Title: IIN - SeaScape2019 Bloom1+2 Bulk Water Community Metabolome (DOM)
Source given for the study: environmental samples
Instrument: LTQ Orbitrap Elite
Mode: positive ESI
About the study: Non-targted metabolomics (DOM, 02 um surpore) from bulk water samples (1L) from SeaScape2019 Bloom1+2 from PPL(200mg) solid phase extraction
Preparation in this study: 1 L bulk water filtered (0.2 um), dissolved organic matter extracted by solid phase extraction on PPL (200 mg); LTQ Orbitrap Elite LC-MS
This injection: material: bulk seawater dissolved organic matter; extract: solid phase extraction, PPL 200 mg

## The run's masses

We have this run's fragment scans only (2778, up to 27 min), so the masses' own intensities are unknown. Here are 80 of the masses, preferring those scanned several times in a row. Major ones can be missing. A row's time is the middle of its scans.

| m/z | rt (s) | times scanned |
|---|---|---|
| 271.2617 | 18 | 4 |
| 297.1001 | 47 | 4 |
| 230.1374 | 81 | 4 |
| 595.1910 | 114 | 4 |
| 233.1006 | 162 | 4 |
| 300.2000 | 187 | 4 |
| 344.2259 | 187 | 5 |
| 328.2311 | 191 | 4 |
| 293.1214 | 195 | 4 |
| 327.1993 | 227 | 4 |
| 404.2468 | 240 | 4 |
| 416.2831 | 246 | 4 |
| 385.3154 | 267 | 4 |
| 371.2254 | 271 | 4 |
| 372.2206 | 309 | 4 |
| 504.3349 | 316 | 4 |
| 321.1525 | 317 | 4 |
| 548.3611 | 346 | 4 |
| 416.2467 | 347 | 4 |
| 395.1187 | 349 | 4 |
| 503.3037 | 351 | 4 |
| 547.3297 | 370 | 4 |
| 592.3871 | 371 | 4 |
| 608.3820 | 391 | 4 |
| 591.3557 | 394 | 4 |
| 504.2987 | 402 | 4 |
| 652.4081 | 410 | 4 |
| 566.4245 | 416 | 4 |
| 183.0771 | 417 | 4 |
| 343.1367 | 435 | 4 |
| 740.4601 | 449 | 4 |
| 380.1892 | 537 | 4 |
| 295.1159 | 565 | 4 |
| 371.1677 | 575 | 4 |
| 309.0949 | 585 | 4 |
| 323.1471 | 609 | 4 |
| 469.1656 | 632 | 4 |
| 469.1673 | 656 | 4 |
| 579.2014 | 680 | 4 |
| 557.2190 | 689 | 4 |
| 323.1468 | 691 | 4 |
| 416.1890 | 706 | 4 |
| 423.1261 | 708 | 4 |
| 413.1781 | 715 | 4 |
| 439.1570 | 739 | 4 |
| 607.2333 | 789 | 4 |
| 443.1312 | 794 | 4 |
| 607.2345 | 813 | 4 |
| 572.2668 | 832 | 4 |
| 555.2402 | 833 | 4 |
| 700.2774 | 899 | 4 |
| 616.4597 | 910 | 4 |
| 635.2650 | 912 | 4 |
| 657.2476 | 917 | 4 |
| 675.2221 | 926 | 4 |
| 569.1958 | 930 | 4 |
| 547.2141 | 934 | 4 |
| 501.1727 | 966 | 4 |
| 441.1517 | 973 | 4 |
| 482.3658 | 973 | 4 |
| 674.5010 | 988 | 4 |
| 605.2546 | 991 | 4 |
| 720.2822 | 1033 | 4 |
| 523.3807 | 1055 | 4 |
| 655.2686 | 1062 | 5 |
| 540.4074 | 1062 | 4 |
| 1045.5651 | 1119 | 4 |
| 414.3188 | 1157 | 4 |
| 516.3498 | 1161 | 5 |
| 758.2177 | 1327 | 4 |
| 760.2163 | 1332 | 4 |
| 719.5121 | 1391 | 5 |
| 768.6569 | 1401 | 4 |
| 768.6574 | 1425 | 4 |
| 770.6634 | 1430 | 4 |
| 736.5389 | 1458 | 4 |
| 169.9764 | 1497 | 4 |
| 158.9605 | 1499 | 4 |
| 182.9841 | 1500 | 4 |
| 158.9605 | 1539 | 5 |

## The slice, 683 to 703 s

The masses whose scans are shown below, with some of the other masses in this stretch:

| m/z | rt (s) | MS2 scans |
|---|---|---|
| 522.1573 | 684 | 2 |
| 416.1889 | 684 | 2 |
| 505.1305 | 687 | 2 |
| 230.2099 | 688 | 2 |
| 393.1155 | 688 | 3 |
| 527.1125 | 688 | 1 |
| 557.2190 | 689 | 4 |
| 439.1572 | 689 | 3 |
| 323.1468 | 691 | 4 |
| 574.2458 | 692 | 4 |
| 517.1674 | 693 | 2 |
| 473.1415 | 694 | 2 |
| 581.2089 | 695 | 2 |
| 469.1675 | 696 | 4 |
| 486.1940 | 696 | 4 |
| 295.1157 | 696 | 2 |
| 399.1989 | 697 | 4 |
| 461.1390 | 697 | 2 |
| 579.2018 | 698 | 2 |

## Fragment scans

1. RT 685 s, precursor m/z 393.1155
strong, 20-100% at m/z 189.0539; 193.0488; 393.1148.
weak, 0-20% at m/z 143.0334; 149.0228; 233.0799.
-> Tentative composition C19H21O9+. Confidence 0.61.
Peaks:
- m/z 149.0228 C8H5O3+
- m/z 189.0539 C11H9O3+
- m/z 193.0488 C10H9O4+
- m/z 233.0799 C13H13O4+
- m/z 393.1148 C19H21O9+ (precursor)

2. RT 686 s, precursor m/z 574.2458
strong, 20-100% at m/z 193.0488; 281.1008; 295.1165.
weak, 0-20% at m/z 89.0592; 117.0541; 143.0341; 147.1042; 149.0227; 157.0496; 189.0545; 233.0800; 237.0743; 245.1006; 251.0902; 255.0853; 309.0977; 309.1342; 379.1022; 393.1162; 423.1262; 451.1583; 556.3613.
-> C26H40NO13+; most likely C26H36O13 as [M+NH4]+. No structure assigned. Confidence 0.91.
Peaks:
- m/z 89.0592 C4H9O2+
- m/z 117.0541 C5H9O3+
- m/z 149.0227 C8H5O3+
- m/z 189.0545 C11H9O3+
- m/z 193.0488 C10H9O4+
- m/z 233.0800 C13H13O4+
- m/z 237.0743 C12H13O5+
- m/z 251.0902 C13H15O5+
- m/z 255.0853 C12H15O6+
- m/z 281.1008 C14H17O6+
- m/z 295.1165 C15H19O6+

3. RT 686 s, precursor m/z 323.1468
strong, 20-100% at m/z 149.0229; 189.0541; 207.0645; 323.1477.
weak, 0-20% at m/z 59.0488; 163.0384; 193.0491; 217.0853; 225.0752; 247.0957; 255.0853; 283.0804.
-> Composition C17H23O6+; not identified further. Confidence 0.93. Class: Benzene and substituted derivatives.
Peaks:
- m/z 149.0229 C8H5O3+
- m/z 163.0384 C9H7O3+
- m/z 189.0541 C11H9O3+
- m/z 193.0491 C10H9O4+
- m/z 207.0645 C11H11O4+
- m/z 217.0853 C13H13O3+
- m/z 247.0957 C14H15O4+ loss of C3H8O2
- m/z 255.0853 C12H15O6+ loss of C5H8
- m/z 323.1477 C17H23O6+ (precursor)

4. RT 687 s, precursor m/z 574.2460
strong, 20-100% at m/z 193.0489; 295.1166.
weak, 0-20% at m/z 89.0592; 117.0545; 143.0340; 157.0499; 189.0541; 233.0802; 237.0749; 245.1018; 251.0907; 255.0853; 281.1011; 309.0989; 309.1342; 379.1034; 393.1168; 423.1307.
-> C26H40NO13+; most likely C26H36O13 as [M+NH4]+. No structure assigned. Confidence 0.91.
Peaks:
- m/z 89.0592 C4H9O2+
- m/z 189.0541 C11H9O3+
- m/z 193.0489 C10H9O4+
- m/z 233.0802 C13H13O4+
- m/z 245.1018 C11H17O6+
- m/z 251.0907 C13H15O5+
- m/z 255.0853 C12H15O6+
- m/z 281.1011 C14H17O6+
- m/z 295.1166 C15H19O6+

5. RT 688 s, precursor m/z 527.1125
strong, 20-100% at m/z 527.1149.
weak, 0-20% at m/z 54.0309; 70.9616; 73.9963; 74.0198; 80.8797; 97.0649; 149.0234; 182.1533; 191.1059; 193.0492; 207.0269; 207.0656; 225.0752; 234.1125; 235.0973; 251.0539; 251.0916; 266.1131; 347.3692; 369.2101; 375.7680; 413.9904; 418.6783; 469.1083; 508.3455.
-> C24H24NaO12+; most likely C24H24O12 as [M+Na]+. No structure assigned. Another ion of the same compound would help confirm this. Confidence 0.92.
Peaks:
- m/z 97.0649 C6H9O+
- m/z 149.0234 C8H5O3+
- m/z 193.0492 C10H9O4+
- m/z 225.0752 C11H13O5+
- m/z 251.0539 C12H11O6+
- m/z 469.1083 C22H22NaO10+ loss of C2H2O2
- m/z 527.1149 C24H24NaO12+ (precursor)

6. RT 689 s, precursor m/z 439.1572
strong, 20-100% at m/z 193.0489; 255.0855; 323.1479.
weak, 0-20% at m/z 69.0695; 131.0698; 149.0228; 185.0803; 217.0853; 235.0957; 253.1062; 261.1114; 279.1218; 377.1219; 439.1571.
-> Composition C21H27O10+; not identified further. Confidence 0.95.
Peaks:
- m/z 69.0695 C5H9+
- m/z 149.0228 C8H5O3+
- m/z 185.0803 C9H13O4+
- m/z 193.0489 C10H9O4+
- m/z 217.0853 C13H13O3+
- m/z 235.0957 C13H15O4+
- m/z 253.1062 C13H17O5+
- m/z 255.0855 C12H15O6+
- m/z 261.1114 C15H17O4+
- m/z 279.1218 C15H19O5+
- m/z 323.1479 C17H23O6+
- m/z 377.1219 C19H21O8+ loss of C2H6O2
- m/z 439.1571 C21H27O10+ (precursor)

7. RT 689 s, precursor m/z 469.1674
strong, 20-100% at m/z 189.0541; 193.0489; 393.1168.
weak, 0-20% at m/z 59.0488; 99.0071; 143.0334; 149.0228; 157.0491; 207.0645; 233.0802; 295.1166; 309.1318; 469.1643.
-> Composition C22H29O11+; not identified further. Confidence 0.92.
Peaks:
- m/z 143.0334 C6H7O4+
- m/z 149.0228 C8H5O3+
- m/z 157.0491 C7H9O4+
- m/z 189.0541 C11H9O3+
- m/z 193.0489 C10H9O4+
- m/z 207.0645 C11H11O4+
- m/z 233.0802 C13H13O4+
- m/z 309.1318 C16H21O6+
- m/z 393.1168 C19H21O9+ loss of C3H8O2
- m/z 469.1643 C22H29O11+ (precursor)

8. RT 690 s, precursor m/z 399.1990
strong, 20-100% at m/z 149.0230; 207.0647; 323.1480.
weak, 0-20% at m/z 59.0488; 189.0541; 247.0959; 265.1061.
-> C20H31O8+; most likely C20H30O8 as [M+H]+. No structure assigned. Confidence 0.93. Class: Benzene and substituted derivatives.
Structure candidates for C20H30O8 [M+H]+, most likely first:
- bis[2-(2-hydroxypropoxy)propyl] benzene-1,4-dicarboxylate, CC(O)COC(C)COC(=O)c1ccc(C(=O)OCC(C)OCC(C)O)cc1: 0.31
- CC(O)COCC(C)OC(=O)c1ccc(C(=O)OC(C)COCC(C)O)cc1: 0.12
- bis[3-(3-hydroxypropoxy)propyl] benzene-1,4-dicarboxylate, O=C(OCCCOCCCO)c1ccc(C(=O)OCCCOCCCO)cc1: 0.04
- none of these: 0.53
Peaks:
- m/z 149.0230 C8H5O3+
- m/z 189.0541 C11H9O3+
- m/z 207.0647 C11H11O4+
- m/z 265.1061 C14H17O5+
- m/z 323.1480 C17H23O6+ loss of C3H8O2

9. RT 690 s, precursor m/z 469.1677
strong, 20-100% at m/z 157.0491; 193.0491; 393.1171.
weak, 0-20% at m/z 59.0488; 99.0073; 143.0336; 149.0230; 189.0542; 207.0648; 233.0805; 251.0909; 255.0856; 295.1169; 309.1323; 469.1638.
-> Composition C22H29O11+; not identified further. Confidence 0.92.
Peaks:
- m/z 99.0073 C4H3O3+
- m/z 143.0336 C6H7O4+
- m/z 149.0230 C8H5O3+
- m/z 157.0491 C7H9O4+
- m/z 189.0542 C11H9O3+
- m/z 193.0491 C10H9O4+
- m/z 207.0648 C11H11O4+
- m/z 233.0805 C13H13O4+
- m/z 295.1169 C15H19O6+
- m/z 309.1323 C16H21O6+
- m/z 393.1171 C19H21O9+ loss of C3H8O2
- m/z 469.1638 C22H29O11+ (precursor)

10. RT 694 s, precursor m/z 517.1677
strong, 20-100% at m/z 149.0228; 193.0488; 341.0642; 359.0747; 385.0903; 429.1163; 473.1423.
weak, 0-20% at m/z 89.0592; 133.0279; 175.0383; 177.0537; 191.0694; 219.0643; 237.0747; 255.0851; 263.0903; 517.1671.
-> Composition C26H29O11+; not identified further. Confidence 0.95. Class: Carboxylic acids and derivatives.
Peaks:
- m/z 89.0592 C4H9O2+
- m/z 149.0228 C8H5O3+
- m/z 175.0383 C10H7O3+
- m/z 191.0694 C11H11O3+
- m/z 193.0488 C10H9O4+
- m/z 219.0643 C12H11O4+
- m/z 237.0747 C12H13O5+
- m/z 255.0851 C12H15O6+
- m/z 341.0642 C18H13O7+
- m/z 359.0747 C18H15O8+
- m/z 385.0903 C20H17O8+
- m/z 429.1163 C22H21O9+ loss of C4H8O2
- m/z 473.1423 C24H25O10+ loss of C2H4O
- m/z 517.1671 C26H29O11+ (precursor)

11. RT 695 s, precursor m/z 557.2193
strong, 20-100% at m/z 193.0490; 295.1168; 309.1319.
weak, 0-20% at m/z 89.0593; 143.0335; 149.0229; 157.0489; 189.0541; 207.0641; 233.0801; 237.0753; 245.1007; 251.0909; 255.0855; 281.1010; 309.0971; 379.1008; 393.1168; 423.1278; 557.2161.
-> Comes out with scan 2, and together they fit one molecule, C26H36O13, as [M+NH4]+ there and [M+H]+ here. The ion is then C26H37O13+.
Peaks:
- m/z 89.0593 C4H9O2+
- m/z 143.0335 C6H7O4+
- m/z 149.0229 C8H5O3+
- m/z 189.0541 C11H9O3+
- m/z 193.0490 C10H9O4+
- m/z 233.0801 C13H13O4+
- m/z 237.0753 C12H13O5+
- m/z 245.1007 C11H17O6+
- m/z 251.0909 C13H15O5+
- m/z 255.0855 C12H15O6+
- m/z 281.1010 C14H17O6+
- m/z 295.1168 C15H19O6+
- m/z 309.1319 C16H21O6+
- m/z 379.1008 C18H19O9+
- m/z 393.1168 C19H21O9+
- m/z 557.2161 C26H37O13+ (precursor)

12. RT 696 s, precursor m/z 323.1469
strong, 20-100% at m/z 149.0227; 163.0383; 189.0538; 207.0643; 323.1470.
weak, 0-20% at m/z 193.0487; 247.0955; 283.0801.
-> Composition C17H23O6+; not identified further. Confidence 0.93. Class: Benzene and substituted derivatives.
Peaks:
- m/z 149.0227 C8H5O3+
- m/z 163.0383 C9H7O3+
- m/z 189.0538 C11H9O3+
- m/z 193.0487 C10H9O4+
- m/z 207.0643 C11H11O4+
- m/z 247.0955 C14H15O4+ loss of C3H8O2
- m/z 323.1470 C17H23O6+ (precursor)

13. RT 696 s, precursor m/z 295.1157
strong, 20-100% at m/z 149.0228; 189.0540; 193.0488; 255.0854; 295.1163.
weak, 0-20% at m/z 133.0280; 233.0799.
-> Composition C15H19O6+; not identified further. Confidence 0.99.
Peaks:
- m/z 133.0280 C8H5O2+
- m/z 149.0228 C8H5O3+
- m/z 189.0540 C11H9O3+
- m/z 193.0488 C10H9O4+
- m/z 233.0799 C13H13O4+ loss of C2H6O2
- m/z 255.0854 C12H15O6+ loss of C3H4
- m/z 295.1163 C15H19O6+ (precursor)

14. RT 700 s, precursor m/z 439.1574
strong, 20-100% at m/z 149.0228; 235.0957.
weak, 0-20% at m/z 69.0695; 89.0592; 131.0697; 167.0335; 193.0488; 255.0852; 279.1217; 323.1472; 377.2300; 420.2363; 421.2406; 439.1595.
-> Tentative composition C21H27O10+. Confidence 0.64.
Peaks:
- m/z 69.0695 C5H9+
- m/z 89.0592 C4H9O2+
- m/z 149.0228 C8H5O3+
- m/z 193.0488 C10H9O4+
- m/z 235.0957 C13H15O4+
- m/z 323.1472 C17H23O6+
- m/z 439.1595 C21H27O10+ (precursor)

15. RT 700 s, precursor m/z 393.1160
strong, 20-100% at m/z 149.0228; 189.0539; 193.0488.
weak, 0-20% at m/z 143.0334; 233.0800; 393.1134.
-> Tentative composition C19H21O9+. Confidence 0.61.
Peaks:
- m/z 149.0228 C8H5O3+
- m/z 189.0539 C11H9O3+
- m/z 193.0488 C10H9O4+
- m/z 233.0800 C13H13O4+
- m/z 393.1134 C19H21O9+ (precursor)

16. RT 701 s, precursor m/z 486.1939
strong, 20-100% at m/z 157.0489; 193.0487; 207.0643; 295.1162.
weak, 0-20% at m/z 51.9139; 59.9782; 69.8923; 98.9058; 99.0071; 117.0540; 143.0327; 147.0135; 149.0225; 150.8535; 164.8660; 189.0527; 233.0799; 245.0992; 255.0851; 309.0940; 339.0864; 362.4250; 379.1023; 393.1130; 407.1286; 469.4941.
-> C22H32NO11+; most likely C22H28O11 as [M+NH4]+. No structure assigned. Confidence 0.96.
Peaks:
- m/z 99.0071 C4H3O3+
- m/z 117.0540 C5H9O3+
- m/z 149.0225 C8H5O3+
- m/z 157.0489 C7H9O4+
- m/z 193.0487 C10H9O4+
- m/z 207.0643 C11H11O4+
- m/z 233.0799 C13H13O4+
- m/z 255.0851 C12H15O6+
- m/z 295.1162 C15H19O6+

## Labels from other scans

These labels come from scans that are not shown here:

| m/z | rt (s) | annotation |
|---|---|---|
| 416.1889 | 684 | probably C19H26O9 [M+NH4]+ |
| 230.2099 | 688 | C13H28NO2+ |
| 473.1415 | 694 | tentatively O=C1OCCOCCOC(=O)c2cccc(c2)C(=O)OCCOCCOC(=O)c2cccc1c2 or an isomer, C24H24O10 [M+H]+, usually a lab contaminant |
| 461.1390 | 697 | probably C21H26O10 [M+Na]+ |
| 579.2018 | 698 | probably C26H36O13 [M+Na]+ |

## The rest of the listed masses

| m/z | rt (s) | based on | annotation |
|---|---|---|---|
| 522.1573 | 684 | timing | probably [M+NH4]+ of the molecule that gives 527.1125 (C24H24O12) |
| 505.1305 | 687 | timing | probably [M+H]+ of the molecule that gives 527.1125 (C24H24O12) |
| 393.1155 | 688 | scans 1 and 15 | tentatively C19H21O9+ |
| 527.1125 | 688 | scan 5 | probably C24H24O12 [M+Na]+ |
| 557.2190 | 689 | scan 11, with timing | probably [M+H]+ of the molecule that gives 574.2458 (C26H36O13) |
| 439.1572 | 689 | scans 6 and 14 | C21H27O10+ |
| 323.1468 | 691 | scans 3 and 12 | C17H23O6+ |
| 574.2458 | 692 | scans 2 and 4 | probably C26H36O13 [M+NH4]+ |
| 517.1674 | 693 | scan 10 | C26H29O11+ |
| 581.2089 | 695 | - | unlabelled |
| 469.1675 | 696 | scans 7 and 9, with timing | probably [M+H]+ of the molecule that gives 486.1940 (C22H28O11) |
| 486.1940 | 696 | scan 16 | probably C22H28O11 [M+NH4]+ |
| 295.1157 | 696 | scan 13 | C15H19O6+ |
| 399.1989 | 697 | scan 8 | probably C20H30O8 [M+H]+ |

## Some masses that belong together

- At 688 s, 3 masses probably come from one molecule, C24H24O12: 527.1125 [M+Na]+, 505.1305 [M+H]+ and 522.1573 [M+NH4]+.
- At 692 s, 2 masses probably come from one molecule, C26H36O13: 574.2458 [M+NH4]+ and 557.2190 [M+H]+.
- At 696 s, 2 masses probably come from one molecule, C22H28O11: 486.1940 [M+NH4]+ and 469.1675 [M+H]+.